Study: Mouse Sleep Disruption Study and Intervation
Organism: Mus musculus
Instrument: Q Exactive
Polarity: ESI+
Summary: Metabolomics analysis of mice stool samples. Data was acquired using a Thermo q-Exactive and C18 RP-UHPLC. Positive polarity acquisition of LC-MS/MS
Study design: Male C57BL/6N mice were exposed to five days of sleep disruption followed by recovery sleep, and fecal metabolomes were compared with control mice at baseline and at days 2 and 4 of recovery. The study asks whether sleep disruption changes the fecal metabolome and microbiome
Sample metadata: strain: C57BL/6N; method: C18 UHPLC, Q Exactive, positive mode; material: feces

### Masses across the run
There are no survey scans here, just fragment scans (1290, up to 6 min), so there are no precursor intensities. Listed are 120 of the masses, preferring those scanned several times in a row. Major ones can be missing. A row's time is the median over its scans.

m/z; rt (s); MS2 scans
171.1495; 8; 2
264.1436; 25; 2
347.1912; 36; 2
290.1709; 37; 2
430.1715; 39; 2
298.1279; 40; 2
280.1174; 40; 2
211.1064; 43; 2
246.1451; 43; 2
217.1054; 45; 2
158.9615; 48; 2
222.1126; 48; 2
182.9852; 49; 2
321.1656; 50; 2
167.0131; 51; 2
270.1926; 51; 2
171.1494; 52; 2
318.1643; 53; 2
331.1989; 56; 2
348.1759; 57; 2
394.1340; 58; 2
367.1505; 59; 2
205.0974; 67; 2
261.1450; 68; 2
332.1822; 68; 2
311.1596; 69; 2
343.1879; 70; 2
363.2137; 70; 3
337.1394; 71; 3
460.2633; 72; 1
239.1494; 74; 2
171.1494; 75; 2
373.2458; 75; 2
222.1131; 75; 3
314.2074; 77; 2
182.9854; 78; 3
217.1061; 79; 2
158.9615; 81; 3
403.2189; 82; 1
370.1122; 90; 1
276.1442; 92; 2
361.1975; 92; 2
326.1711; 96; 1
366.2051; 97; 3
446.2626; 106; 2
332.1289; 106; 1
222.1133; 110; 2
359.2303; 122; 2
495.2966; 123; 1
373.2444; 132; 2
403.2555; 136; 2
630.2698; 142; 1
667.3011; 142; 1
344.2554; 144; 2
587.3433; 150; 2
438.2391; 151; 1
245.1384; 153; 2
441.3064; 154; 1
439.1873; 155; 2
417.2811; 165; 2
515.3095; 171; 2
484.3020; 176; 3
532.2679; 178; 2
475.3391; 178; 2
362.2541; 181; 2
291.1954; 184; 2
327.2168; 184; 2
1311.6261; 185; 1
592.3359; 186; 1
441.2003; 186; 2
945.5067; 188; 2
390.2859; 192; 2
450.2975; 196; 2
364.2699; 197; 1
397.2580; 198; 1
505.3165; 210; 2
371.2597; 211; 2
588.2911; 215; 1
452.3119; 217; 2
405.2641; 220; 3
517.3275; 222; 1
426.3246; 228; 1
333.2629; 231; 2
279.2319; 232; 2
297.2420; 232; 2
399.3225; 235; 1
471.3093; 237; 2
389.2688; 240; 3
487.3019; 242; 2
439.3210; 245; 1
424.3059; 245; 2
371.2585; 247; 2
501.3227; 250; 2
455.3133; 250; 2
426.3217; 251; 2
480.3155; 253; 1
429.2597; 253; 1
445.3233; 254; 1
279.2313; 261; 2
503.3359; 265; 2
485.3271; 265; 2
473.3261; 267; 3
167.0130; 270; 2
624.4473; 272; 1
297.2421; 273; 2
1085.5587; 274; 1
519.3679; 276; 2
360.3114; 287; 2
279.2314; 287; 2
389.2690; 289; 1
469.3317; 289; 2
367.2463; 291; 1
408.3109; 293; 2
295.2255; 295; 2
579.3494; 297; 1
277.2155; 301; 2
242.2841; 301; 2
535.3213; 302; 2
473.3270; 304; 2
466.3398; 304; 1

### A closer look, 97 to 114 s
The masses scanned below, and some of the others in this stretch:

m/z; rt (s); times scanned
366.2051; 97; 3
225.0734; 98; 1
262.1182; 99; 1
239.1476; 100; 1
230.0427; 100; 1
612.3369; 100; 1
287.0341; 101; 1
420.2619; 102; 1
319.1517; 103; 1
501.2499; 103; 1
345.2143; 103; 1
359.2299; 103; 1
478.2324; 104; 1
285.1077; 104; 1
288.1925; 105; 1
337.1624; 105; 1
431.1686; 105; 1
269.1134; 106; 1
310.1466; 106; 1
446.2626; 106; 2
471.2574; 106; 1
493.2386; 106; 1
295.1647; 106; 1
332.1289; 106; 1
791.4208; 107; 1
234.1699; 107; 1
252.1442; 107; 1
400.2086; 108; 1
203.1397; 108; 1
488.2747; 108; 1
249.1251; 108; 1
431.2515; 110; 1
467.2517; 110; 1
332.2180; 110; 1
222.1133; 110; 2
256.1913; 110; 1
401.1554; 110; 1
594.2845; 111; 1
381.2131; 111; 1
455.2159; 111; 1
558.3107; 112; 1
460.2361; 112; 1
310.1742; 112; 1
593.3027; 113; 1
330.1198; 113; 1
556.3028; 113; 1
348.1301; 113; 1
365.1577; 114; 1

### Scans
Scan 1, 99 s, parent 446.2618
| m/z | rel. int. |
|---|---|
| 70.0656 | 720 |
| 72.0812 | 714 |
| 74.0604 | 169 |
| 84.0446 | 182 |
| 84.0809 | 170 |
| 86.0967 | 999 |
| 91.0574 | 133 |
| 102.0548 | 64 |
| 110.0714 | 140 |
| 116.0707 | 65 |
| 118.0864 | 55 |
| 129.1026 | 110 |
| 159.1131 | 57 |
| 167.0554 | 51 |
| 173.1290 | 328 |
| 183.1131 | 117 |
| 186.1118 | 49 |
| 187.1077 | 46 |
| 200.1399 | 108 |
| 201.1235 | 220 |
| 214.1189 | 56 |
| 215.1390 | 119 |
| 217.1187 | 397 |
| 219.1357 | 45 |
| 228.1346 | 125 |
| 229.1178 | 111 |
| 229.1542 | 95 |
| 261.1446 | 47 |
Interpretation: Ion C19H36N5O7+, likely [M+H]+ of C19H35N5O7; structure open. A better scan would help confirm this. Confidence 0.81.
Fragment ions: 261.1446 C11H21N2O5+; 229.1542 C11H21N2O3+; 229.1178 C10H17N2O4+; 228.1346 C10H18N3O3+; 217.1187 C9H17N2O4+; 215.1390 C10H19N2O3+; 214.1189 C9H16N3O3+; 201.1235 C9H17N2O3+; 200.1399 C9H18N3O2+; 187.1077 C8H15N2O3+; 186.1118 C9H16NO3+; 183.1131 C9H15N2O2+; 173.1290 C8H17N2O2+; 167.0554 C5H11O6+; 159.1131 C7H15N2O2+; 129.1026 C6H13N2O+; 118.0864 C5H12NO2+; 116.0707 C5H10NO2+; 110.0714 C5H8N3+; 102.0548 C4H8NO2+; 86.0967 C5H12N+; 84.0809 C5H10N+; 84.0446 C4H6NO+; 74.0604 C3H8NO+; 72.0812 C4H10N+; 70.0656 C4H8N+

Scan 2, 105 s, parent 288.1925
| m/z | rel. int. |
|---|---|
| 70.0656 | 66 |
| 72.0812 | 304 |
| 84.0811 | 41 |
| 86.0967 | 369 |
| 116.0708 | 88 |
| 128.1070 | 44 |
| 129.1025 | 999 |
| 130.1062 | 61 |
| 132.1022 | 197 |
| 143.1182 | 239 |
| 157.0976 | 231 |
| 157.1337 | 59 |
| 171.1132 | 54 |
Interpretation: Ion C13H26N3O4+, likely [M+H]+ of C13H25N3O4; structure open. Confidence 0.97.
Ranked candidates for C13H25N3O4 [M+H]+: Gly-Val-Leu, CC(C)CC(NC(=O)C(NC(=O)CN)C(C)C)C(=O)O: 32%; Gly-Val-Ile, CCC(C)C(NC(=O)C(NC(=O)CN)C(C)C)C(=O)O: 7%; something else: 61%
Fragment ions: 171.1132 C8H15N2O2+; 157.1337 C8H17N2O+; 157.0976 C7H13N2O2+; 143.1182 C7H15N2O+; 132.1022 C6H14NO2+; 129.1025 C6H13N2O+; 128.1070 C7H14NO+; 116.0708 C5H10NO2+; 86.0967 C5H12N+; 84.0811 C5H10N+; 72.0812 C4H10N+; 70.0656 C4H8N+

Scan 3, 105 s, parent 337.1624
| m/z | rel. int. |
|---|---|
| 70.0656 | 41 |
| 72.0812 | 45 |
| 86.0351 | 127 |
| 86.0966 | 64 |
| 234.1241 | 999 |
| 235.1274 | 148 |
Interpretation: Reads as metal adduct ion. Confidence 0.54.

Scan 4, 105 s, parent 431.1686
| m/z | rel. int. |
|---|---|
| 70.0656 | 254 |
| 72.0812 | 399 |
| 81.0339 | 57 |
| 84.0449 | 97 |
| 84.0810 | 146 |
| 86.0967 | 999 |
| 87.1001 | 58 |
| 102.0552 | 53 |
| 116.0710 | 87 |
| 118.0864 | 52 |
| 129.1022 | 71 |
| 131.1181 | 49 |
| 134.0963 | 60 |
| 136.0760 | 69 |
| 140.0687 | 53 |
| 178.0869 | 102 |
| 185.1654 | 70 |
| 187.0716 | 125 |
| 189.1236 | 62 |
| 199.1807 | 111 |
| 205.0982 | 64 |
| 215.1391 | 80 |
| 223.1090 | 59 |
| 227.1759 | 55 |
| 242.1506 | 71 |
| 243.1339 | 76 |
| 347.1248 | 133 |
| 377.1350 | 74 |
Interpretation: Low-mass fragments fit 136.0760 C8H10NO+, 134.0963 C9H12N+, 118.0864 C5H12NO2+, 116.0710 C5H10NO2+, 102.0552 C4H8NO2+, 86.0967 C5H12N+, 84.0810 C5H10N+, 84.0449 C4H6NO+, 81.0339 C5H5O+, 72.0812 C4H10N+, 70.0656 C4H8N+. Tentative formulas, best first: C18H27N2O10+ 0.19. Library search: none.

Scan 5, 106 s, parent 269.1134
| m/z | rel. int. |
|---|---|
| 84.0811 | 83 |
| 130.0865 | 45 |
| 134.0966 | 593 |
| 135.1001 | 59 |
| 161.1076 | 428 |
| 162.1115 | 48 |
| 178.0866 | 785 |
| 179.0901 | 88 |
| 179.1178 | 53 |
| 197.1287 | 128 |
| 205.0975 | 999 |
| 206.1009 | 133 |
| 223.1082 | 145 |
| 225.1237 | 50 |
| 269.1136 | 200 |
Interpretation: Ion C12H17N2O5+, likely [M+H]+ of C12H16N2O5; structure open. Confidence 0.99. Class: Carboxylic acids and derivatives.
Ranked candidates for C12H16N2O5 [M+H]+: NC(CCCCn1c(C=O)ccc1C(=O)O)C(=O)O (in silico): 18%; something else: 82%
Fragment ions: 269.1136 C12H17N2O5+ precursor; 225.1237 C11H17N2O3+ (loss of CO2); 223.1082 C11H15N2O3+ (loss of CH2O2); 205.0975 C11H13N2O2+ (loss of CH2O2 + H2O); 197.1287 C10H17N2O2+ (loss of C2O3); 179.1178 C10H15N2O+ (loss of C2H2O4); 178.0866 C10H12NO2+ (loss of C2H5NO3); 161.1076 C10H13N2+; 134.0966 C9H12N+; 130.0865 C6H12NO2+; 84.0811 C5H10N+

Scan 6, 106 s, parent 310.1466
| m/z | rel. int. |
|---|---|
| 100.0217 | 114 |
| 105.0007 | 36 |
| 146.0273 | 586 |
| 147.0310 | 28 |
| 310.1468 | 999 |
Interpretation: Ion C16H24NO3S+; neutral C16H23NO3S, RDBE 6; structure open.
Fragment ions: 310.1468 C16H24NO3S+ precursor; 146.0273 C5H8NO2S+; 105.0007 C3H5O2S+; 100.0217 C4H6NS+

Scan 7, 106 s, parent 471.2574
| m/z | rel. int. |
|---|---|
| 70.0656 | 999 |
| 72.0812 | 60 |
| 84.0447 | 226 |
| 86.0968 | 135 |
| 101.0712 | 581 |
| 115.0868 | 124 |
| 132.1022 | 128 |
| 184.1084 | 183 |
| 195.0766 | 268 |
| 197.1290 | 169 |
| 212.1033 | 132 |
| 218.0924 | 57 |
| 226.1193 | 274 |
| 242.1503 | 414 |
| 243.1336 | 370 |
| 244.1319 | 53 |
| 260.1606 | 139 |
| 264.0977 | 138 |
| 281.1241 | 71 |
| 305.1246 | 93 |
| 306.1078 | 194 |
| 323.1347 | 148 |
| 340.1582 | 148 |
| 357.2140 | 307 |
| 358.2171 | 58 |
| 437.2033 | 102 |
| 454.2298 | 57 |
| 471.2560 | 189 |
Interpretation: Ion C20H35N6O7+, likely [M+H]+ of C20H34N6O7; structure open. Confidence 1.00.
Ranked candidates for C20H34N6O7 [M+H]+: CC(C)CC(NC(=O)C(CCC(N)=O)NC(=O)C1CCCN1C(=O)C(N)CC(N)=O)C(=O)O (in silico): 9%; CCC(C)C(NC(=O)C(CCC(N)=O)NC(=O)C1CCCN1C(=O)C(N)CC(N)=O)C(=O)O (in silico): 4%; something else: 87%
Fragment ions: 471.2560 C20H35N6O7+ precursor; 454.2298 C20H32N5O7+ (loss of NH3); 357.2140 C16H29N4O5+; 323.1347 C14H19N4O5+; 281.1241 C12H17N4O4+; 264.0977 C12H14N3O4+; 260.1606 C11H22N3O4+; 243.1336 C11H19N2O4+; 242.1503 C11H20N3O3+; 226.1193 C10H16N3O3+; 218.0924 C11H12N3O2+; 212.1033 C9H14N3O3+; 197.1290 C10H17N2O2+; 195.0766 C9H11N2O3+; 184.1084 C8H14N3O2+; 132.1022 C6H14NO2+; 115.0868 C5H11N2O+; 101.0712 C4H9N2O+; 86.0968 C5H12N+; 84.0447 C4H6NO+; 72.0812 C4H10N+; 70.0656 C4H8N+

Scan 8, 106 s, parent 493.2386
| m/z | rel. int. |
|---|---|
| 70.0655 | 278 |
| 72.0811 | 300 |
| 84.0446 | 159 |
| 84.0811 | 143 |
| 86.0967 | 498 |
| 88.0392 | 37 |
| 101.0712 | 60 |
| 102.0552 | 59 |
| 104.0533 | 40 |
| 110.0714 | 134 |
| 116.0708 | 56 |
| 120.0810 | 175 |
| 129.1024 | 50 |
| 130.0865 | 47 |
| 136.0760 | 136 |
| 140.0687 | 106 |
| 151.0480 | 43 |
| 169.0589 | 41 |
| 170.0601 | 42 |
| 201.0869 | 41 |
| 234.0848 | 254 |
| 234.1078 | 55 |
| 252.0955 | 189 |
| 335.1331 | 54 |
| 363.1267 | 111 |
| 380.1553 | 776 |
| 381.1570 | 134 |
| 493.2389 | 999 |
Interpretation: Elutes with scan 7, and the two masses fit one molecule, C20H34N6O7, as [M+H]+ there and [M+Na]+ here. That would make the ion C20H34N6NaO7+.
Fragment ions: 493.2389 C20H34N6NaO7+ precursor; 363.1267 C14H20N4NaO6+; 234.1078 C8H16N3O5+; 170.0601 C11H8NO+; 169.0589 C5H10N2NaO3+; 151.0480 C5H8N2NaO2+; 140.0687 C5H11NNaO2+; 136.0760 C8H10NO+; 130.0865 C6H12NO2+; 129.1024 C6H13N2O+; 120.0810 C8H10N+; 116.0708 C5H10NO2+; 110.0714 C5H8N3+; 102.0552 C4H8NO2+; 101.0712 C4H9N2O+; 88.0392 C3H6NO2+; 86.0967 C5H12N+; 84.0811 C5H10N+; 84.0446 C4H6NO+; 72.0811 C4H10N+; 70.0655 C4H8N+

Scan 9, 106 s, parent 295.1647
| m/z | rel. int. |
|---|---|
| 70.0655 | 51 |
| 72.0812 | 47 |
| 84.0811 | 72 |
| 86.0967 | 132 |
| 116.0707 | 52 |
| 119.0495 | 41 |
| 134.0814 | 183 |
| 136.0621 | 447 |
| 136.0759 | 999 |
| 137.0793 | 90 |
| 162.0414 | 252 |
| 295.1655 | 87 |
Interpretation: Ion C15H23N2O4+, likely [M+H]+ of C15H22N2O4; structure open. Confidence 0.96.
Ranked candidates for C15H22N2O4 [M+H]+: H-Tyr-Leu-OH, CC(C)CC(NC(=O)C(N)Cc1ccc(O)cc1)C(=O)O: 11%; H-Tyr-Ile-OH, CCC(C)C(NC(=O)C(N)Cc1ccc(O)cc1)C(=O)O: 7%; something else: 82%
Fragment ions: 295.1655 C15H23N2O4+ precursor; 136.0759 C8H10NO+; 134.0814 C5H12NO3+; 119.0495 C8H7O+; 116.0707 C5H10NO2+; 86.0967 C5H12N+; 84.0811 C5H10N+; 72.0812 C4H10N+; 70.0655 C4H8N+

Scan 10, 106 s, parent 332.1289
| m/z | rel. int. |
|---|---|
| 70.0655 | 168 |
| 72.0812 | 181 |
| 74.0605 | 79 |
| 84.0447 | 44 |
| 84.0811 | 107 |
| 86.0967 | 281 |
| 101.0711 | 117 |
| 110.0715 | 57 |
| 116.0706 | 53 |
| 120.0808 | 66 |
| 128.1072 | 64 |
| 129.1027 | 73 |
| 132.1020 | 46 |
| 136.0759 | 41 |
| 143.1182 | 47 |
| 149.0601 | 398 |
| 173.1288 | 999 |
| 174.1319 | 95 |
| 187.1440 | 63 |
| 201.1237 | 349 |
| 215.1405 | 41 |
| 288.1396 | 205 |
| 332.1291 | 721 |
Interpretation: Neutral losses: CO2 to 288.1396. Low-mass fragments fit 129.1027 C6H13N2O+, 128.1072 C7H14NO+, 120.0808 C8H10N+, 116.0706 C5H10NO2+, 101.0711 C4H9N2O+, 86.0967 C5H12N+, 84.0811 C5H10N+, 74.0605 C3H8NO+, 72.0812 C4H10N+, 70.0655 C4H8N+. No formula scored well. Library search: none.

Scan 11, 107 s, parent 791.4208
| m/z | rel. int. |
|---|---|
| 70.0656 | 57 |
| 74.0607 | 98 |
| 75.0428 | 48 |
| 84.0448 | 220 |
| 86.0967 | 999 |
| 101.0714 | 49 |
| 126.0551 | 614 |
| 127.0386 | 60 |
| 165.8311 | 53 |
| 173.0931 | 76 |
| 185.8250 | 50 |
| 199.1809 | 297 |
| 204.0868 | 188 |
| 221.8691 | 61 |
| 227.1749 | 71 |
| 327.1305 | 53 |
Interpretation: The ion is C33H59N8O14+. Confidence 0.94.
Fragment ions: 227.1749 C12H23N2O2+; 204.0868 C8H14NO5+; 199.1809 C11H23N2O+; 173.0931 C7H13N2O3+; 127.0386 C6H7O3+; 126.0551 C6H8NO2+; 101.0714 C4H9N2O+; 86.0967 C5H12N+; 84.0448 C4H6NO+; 74.0607 C3H8NO+; 70.0656 C4H8N+

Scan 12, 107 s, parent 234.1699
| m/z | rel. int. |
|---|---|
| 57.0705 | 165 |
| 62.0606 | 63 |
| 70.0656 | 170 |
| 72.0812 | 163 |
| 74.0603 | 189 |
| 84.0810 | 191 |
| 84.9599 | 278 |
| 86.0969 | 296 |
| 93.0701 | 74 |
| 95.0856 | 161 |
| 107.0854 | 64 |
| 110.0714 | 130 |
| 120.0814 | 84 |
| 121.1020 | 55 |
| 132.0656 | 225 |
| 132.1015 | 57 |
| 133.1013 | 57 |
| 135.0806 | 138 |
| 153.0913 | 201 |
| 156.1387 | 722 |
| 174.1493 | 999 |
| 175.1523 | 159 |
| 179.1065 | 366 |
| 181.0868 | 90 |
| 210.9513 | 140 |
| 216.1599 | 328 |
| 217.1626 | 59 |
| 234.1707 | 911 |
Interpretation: The ion is C11H24NO4+. Confidence 0.99.
Fragment ions: 234.1707 C11H24NO4+ precursor; 216.1599 C11H22NO3+ (loss of H2O); 174.1493 C9H20NO2+ (loss of C2H4O2); 156.1387 C9H18NO+ (loss of C2H6O3); 153.0913 C9H13O2+; 135.0806 C9H11O+; 133.1013 C10H13+; 132.1015 C6H14NO2+; 132.0656 C5H10NO3+; 121.1020 C9H13+; 120.0814 C8H10N+; 107.0854 C8H11+; 95.0856 C7H11+; 93.0701 C7H9+; 86.0969 C5H12N+; 84.0810 C5H10N+; 74.0603 C3H8NO+; 72.0812 C4H10N+; 70.0656 C4H8N+; 62.0606 C2H8NO+; 57.0705 C4H9+

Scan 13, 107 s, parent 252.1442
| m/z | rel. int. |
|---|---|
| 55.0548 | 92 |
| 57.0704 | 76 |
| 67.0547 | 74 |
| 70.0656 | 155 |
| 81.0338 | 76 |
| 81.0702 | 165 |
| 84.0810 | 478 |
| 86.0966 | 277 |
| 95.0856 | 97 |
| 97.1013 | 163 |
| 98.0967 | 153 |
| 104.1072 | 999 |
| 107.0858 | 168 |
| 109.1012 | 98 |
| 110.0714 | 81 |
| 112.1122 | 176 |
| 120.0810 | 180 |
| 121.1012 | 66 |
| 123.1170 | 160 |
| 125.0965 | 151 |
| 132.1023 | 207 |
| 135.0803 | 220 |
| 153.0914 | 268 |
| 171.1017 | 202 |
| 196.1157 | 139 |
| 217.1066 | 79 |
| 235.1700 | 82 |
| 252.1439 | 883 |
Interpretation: The ion is C10H22NO6+. This ion alone may not settle the call. Confidence 0.92.
Fragment ions: 252.1439 C10H22NO6+ precursor; 217.1066 C10H17O5+ (loss of H2O + NH3); 171.1017 C9H15O3+; 153.0914 C9H13O2+; 135.0803 C9H11O+; 132.1023 C6H14NO2+; 125.0965 C8H13O+; 123.1170 C9H15+; 121.1012 C9H13+; 120.0810 C8H10N+; 112.1122 C7H14N+; 109.1012 C8H13+; 107.0858 C8H11+; 104.1072 C5H14NO+; 98.0967 C6H12N+; 97.1013 C7H13+; 95.0856 C7H11+; 86.0966 C5H12N+; 84.0810 C5H10N+; 81.0702 C6H9+; 81.0338 C5H5O+; 70.0656 C4H8N+; 67.0547 C5H7+; 57.0704 C4H9+; 55.0548 C4H7+

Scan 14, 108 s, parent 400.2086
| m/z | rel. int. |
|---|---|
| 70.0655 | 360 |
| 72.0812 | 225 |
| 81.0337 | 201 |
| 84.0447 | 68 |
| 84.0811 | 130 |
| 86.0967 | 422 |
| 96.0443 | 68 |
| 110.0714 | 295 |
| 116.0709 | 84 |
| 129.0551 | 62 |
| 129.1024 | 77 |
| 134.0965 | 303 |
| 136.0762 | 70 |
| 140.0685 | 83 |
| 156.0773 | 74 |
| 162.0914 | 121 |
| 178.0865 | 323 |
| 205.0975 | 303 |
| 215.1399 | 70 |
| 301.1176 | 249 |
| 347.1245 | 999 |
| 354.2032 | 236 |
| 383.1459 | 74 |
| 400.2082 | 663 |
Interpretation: Tentative composition C18H30N3O7+. This ion alone may not settle the call. Confidence 0.73.
Fragment ions: 400.2082 C18H30N3O7+ precursor; 354.2032 C17H28N3O5+ (loss of CH2O2); 301.1176 C16H17N2O4+; 215.1399 C10H19N2O3+; 205.0975 C11H13N2O2+; 178.0865 C10H12NO2+; 162.0914 C10H12NO+; 156.0773 C6H10N3O2+; 136.0762 C8H10NO+; 134.0965 C9H12N+; 129.1024 C6H13N2O+; 129.0551 C6H9O3+; 116.0709 C5H10NO2+; 110.0714 C5H8N3+; 96.0443 C5H6NO+; 86.0967 C5H12N+; 84.0811 C5H10N+; 84.0447 C4H6NO+; 81.0337 C5H5O+; 72.0812 C4H10N+; 70.0655 C4H8N+

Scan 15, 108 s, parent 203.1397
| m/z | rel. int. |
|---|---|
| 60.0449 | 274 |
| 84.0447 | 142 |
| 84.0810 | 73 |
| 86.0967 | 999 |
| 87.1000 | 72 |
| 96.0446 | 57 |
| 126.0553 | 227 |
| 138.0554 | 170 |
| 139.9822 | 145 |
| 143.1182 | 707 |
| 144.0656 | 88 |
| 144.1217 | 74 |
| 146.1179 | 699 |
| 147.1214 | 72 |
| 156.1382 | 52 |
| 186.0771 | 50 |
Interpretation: Ion C9H19N2O3+, likely [M+H]+ of C9H18N2O3; structure open. Confidence 0.94.
Ranked candidates for C9H18N2O3 [M+H]+: methyl (2S)-2-[(2-aminoacetyl)amino]-4-methylpentanoate, COC(=O)C(CC(C)C)NC(=O)CN: 13%; methyl (2S,3S)-2-[(2-aminoacetyl)amino]-3-methylpentanoate, CCC(C)C(NC(=O)CN)C(=O)OC: 6%; something else: 81%
Fragment ions: 146.1179 C7H16NO2+ (loss of C2H3NO); 144.0656 C6H10NO3+ (loss of C3H9N); 143.1182 C7H15N2O+ (loss of C2H4O2); 126.0553 C6H8NO2+; 96.0446 C5H6NO+; 86.0967 C5H12N+; 84.0810 C5H10N+; 84.0447 C4H6NO+; 60.0449 C2H6NO+

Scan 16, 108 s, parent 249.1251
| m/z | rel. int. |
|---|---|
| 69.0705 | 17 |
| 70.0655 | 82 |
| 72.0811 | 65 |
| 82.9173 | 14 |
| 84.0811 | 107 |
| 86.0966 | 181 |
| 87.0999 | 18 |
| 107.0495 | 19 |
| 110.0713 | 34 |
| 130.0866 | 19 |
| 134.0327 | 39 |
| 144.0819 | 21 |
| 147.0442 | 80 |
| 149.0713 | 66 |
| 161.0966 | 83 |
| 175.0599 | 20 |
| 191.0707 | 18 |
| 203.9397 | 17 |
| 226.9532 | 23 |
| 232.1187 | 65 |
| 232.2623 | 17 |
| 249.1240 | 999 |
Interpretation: Low-mass fragments fit 144.0819 C10H10N+, 130.0866 C6H12NO2+, 107.0495 C7H7O+, 86.0966 C5H12N+, 84.0811 C5H10N+, 72.0811 C4H10N+, 70.0655 C4H8N+, 69.0705 C5H9+. No formula scored well. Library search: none.

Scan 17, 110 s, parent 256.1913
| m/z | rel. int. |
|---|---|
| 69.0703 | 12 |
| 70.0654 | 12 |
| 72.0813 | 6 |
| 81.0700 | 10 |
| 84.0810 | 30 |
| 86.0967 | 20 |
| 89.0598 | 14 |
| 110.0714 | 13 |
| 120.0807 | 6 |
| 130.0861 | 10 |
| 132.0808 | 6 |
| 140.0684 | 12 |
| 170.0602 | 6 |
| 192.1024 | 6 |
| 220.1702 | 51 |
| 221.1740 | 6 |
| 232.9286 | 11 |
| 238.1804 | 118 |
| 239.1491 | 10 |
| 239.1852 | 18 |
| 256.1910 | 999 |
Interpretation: Ion C14H26NO3+, likely [M+H]+ of C14H25NO3; structure open. Confidence 0.85.
Fragment ions: 256.1910 C14H26NO3+ precursor; 238.1804 C14H24NO2+ (loss of H2O); 220.1702 C14H22NO+ (loss of 2 H2O); 132.0808 C9H10N+; 130.0861 C6H12NO2+; 120.0807 C8H10N+; 86.0967 C5H12N+; 84.0810 C5H10N+; 81.0700 C6H9+; 72.0813 C4H10N+; 70.0654 C4H8N+; 69.0703 C5H9+

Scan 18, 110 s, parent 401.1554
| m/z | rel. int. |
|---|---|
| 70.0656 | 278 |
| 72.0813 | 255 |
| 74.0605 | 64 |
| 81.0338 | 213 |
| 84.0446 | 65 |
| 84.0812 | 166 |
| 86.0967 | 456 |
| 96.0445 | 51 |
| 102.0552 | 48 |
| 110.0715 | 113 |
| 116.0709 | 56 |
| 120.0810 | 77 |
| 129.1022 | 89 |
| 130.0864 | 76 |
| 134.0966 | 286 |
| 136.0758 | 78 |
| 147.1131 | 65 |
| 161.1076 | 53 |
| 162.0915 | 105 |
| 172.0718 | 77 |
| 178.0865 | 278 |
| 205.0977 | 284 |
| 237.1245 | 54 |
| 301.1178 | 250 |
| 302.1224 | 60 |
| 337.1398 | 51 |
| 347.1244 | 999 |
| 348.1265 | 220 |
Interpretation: Neutral losses: 3 H2O to 347.1244. Low-mass fragments fit 161.1076 C10H13N2+, 147.1131 C6H15N2O2+, 134.0966 C9H12N+, 120.0810 C8H10N+, 116.0709 C5H10NO2+, 86.0967 C5H12N+, 84.0812 C5H10N+, 84.0446 C4H6NO+, 81.0338 C5H5O+, 74.0605 C3H8NO+, 72.0813 C4H10N+, 70.0656 C4H8N+. No formula scored well. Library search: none.

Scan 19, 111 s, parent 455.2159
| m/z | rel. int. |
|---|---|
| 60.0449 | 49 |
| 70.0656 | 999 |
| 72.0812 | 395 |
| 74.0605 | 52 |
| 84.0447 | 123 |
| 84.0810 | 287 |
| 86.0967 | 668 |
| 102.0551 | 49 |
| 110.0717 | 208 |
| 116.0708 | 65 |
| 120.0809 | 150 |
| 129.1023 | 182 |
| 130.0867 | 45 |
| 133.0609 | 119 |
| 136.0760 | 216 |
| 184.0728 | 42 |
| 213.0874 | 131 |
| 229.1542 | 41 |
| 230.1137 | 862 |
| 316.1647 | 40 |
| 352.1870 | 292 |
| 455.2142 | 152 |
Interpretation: Tentative composition C20H31N4O8+. This ion alone may not settle the call. Confidence 0.65.
Fragment ions: 455.2142 C20H31N4O8+ precursor; 352.1870 C17H26N3O5+; 316.1647 C17H22N3O3+; 230.1137 C9H16N3O4+; 229.1542 C11H21N2O3+; 213.0874 C9H13N2O4+; 136.0760 C8H10NO+; 133.0609 C4H9N2O3+; 130.0867 C6H12NO2+; 129.1023 C6H13N2O+; 120.0809 C8H10N+; 116.0708 C5H10NO2+; 110.0717 C5H8N3+; 102.0551 C4H8NO2+; 86.0967 C5H12N+; 84.0810 C5H10N+; 84.0447 C4H6NO+; 74.0605 C3H8NO+; 72.0812 C4H10N+; 70.0656 C4H8N+; 60.0449 C2H6NO+

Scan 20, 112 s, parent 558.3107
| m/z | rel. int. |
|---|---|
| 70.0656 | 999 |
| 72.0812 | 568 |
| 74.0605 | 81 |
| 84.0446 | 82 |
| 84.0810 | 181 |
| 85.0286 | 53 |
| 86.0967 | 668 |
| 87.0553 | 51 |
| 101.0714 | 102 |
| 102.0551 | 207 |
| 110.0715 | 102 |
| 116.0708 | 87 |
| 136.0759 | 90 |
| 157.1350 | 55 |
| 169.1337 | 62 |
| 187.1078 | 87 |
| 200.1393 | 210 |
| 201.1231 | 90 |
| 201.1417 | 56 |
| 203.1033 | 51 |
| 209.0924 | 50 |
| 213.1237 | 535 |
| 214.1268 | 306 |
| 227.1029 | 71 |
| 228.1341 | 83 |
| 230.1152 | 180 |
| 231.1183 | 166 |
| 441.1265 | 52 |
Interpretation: Low-mass fragments fit 136.0759 C8H10NO+, 116.0708 C5H10NO2+, 102.0551 C4H8NO2+, 101.0714 C4H9N2O+, 87.0553 C3H7N2O+, 86.0967 C5H12N+, 85.0286 C4H5O2+, 84.0810 C5H10N+, 84.0446 C4H6NO+, 74.0605 C3H8NO+, 72.0812 C4H10N+, 70.0656 C4H8N+. No formula scored well. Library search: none.

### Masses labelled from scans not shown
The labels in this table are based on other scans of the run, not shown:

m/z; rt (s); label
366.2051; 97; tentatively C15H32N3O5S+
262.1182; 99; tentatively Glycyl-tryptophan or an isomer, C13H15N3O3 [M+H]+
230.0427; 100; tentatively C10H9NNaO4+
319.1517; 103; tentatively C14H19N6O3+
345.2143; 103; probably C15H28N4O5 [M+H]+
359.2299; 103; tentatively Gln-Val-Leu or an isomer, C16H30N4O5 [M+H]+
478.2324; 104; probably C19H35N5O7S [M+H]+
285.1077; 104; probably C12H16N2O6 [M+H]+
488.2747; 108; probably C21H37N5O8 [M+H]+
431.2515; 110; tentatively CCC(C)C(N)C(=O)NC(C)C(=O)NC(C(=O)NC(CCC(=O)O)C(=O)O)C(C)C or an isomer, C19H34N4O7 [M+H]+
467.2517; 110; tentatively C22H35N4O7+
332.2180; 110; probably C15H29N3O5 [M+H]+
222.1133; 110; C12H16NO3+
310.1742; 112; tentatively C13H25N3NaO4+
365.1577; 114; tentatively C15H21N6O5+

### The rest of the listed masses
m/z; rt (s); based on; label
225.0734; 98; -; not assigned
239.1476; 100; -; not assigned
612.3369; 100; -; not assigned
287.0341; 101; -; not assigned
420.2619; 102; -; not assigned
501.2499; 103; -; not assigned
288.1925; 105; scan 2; probably C13H25N3O4 [M+H]+
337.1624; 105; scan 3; probably a metal adduct ion
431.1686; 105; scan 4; not assigned
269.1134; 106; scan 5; probably C12H16N2O5 [M+H]+
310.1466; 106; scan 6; C16H24NO3S+
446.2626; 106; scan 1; probably C19H35N5O7 [M+H]+
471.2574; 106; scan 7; probably C20H34N6O7 [M+H]+
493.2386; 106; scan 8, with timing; probably [M+Na]+ of the molecule that gives 471.2574 (C20H34N6O7)
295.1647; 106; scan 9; probably C15H22N2O4 [M+H]+
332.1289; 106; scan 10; not assigned
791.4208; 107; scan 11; C33H59N8O14+
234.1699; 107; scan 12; C11H24NO4+
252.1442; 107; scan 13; probably C10H22NO6+
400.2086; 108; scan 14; tentatively C18H30N3O7+
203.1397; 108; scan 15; probably C9H18N2O3 [M+H]+
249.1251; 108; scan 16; not assigned
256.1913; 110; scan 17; probably C14H25NO3 [M+H]+
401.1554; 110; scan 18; not assigned
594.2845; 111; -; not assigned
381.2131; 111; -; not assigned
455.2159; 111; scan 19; tentatively C20H31N4O8+
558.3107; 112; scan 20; not assigned
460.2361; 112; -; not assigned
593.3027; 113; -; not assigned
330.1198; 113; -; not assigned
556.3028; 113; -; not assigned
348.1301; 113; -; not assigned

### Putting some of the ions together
- At 106 s, 2 masses probably come from one molecule, C20H34N6O7: 471.2574 [M+H]+ and 493.2386 [M+Na]+.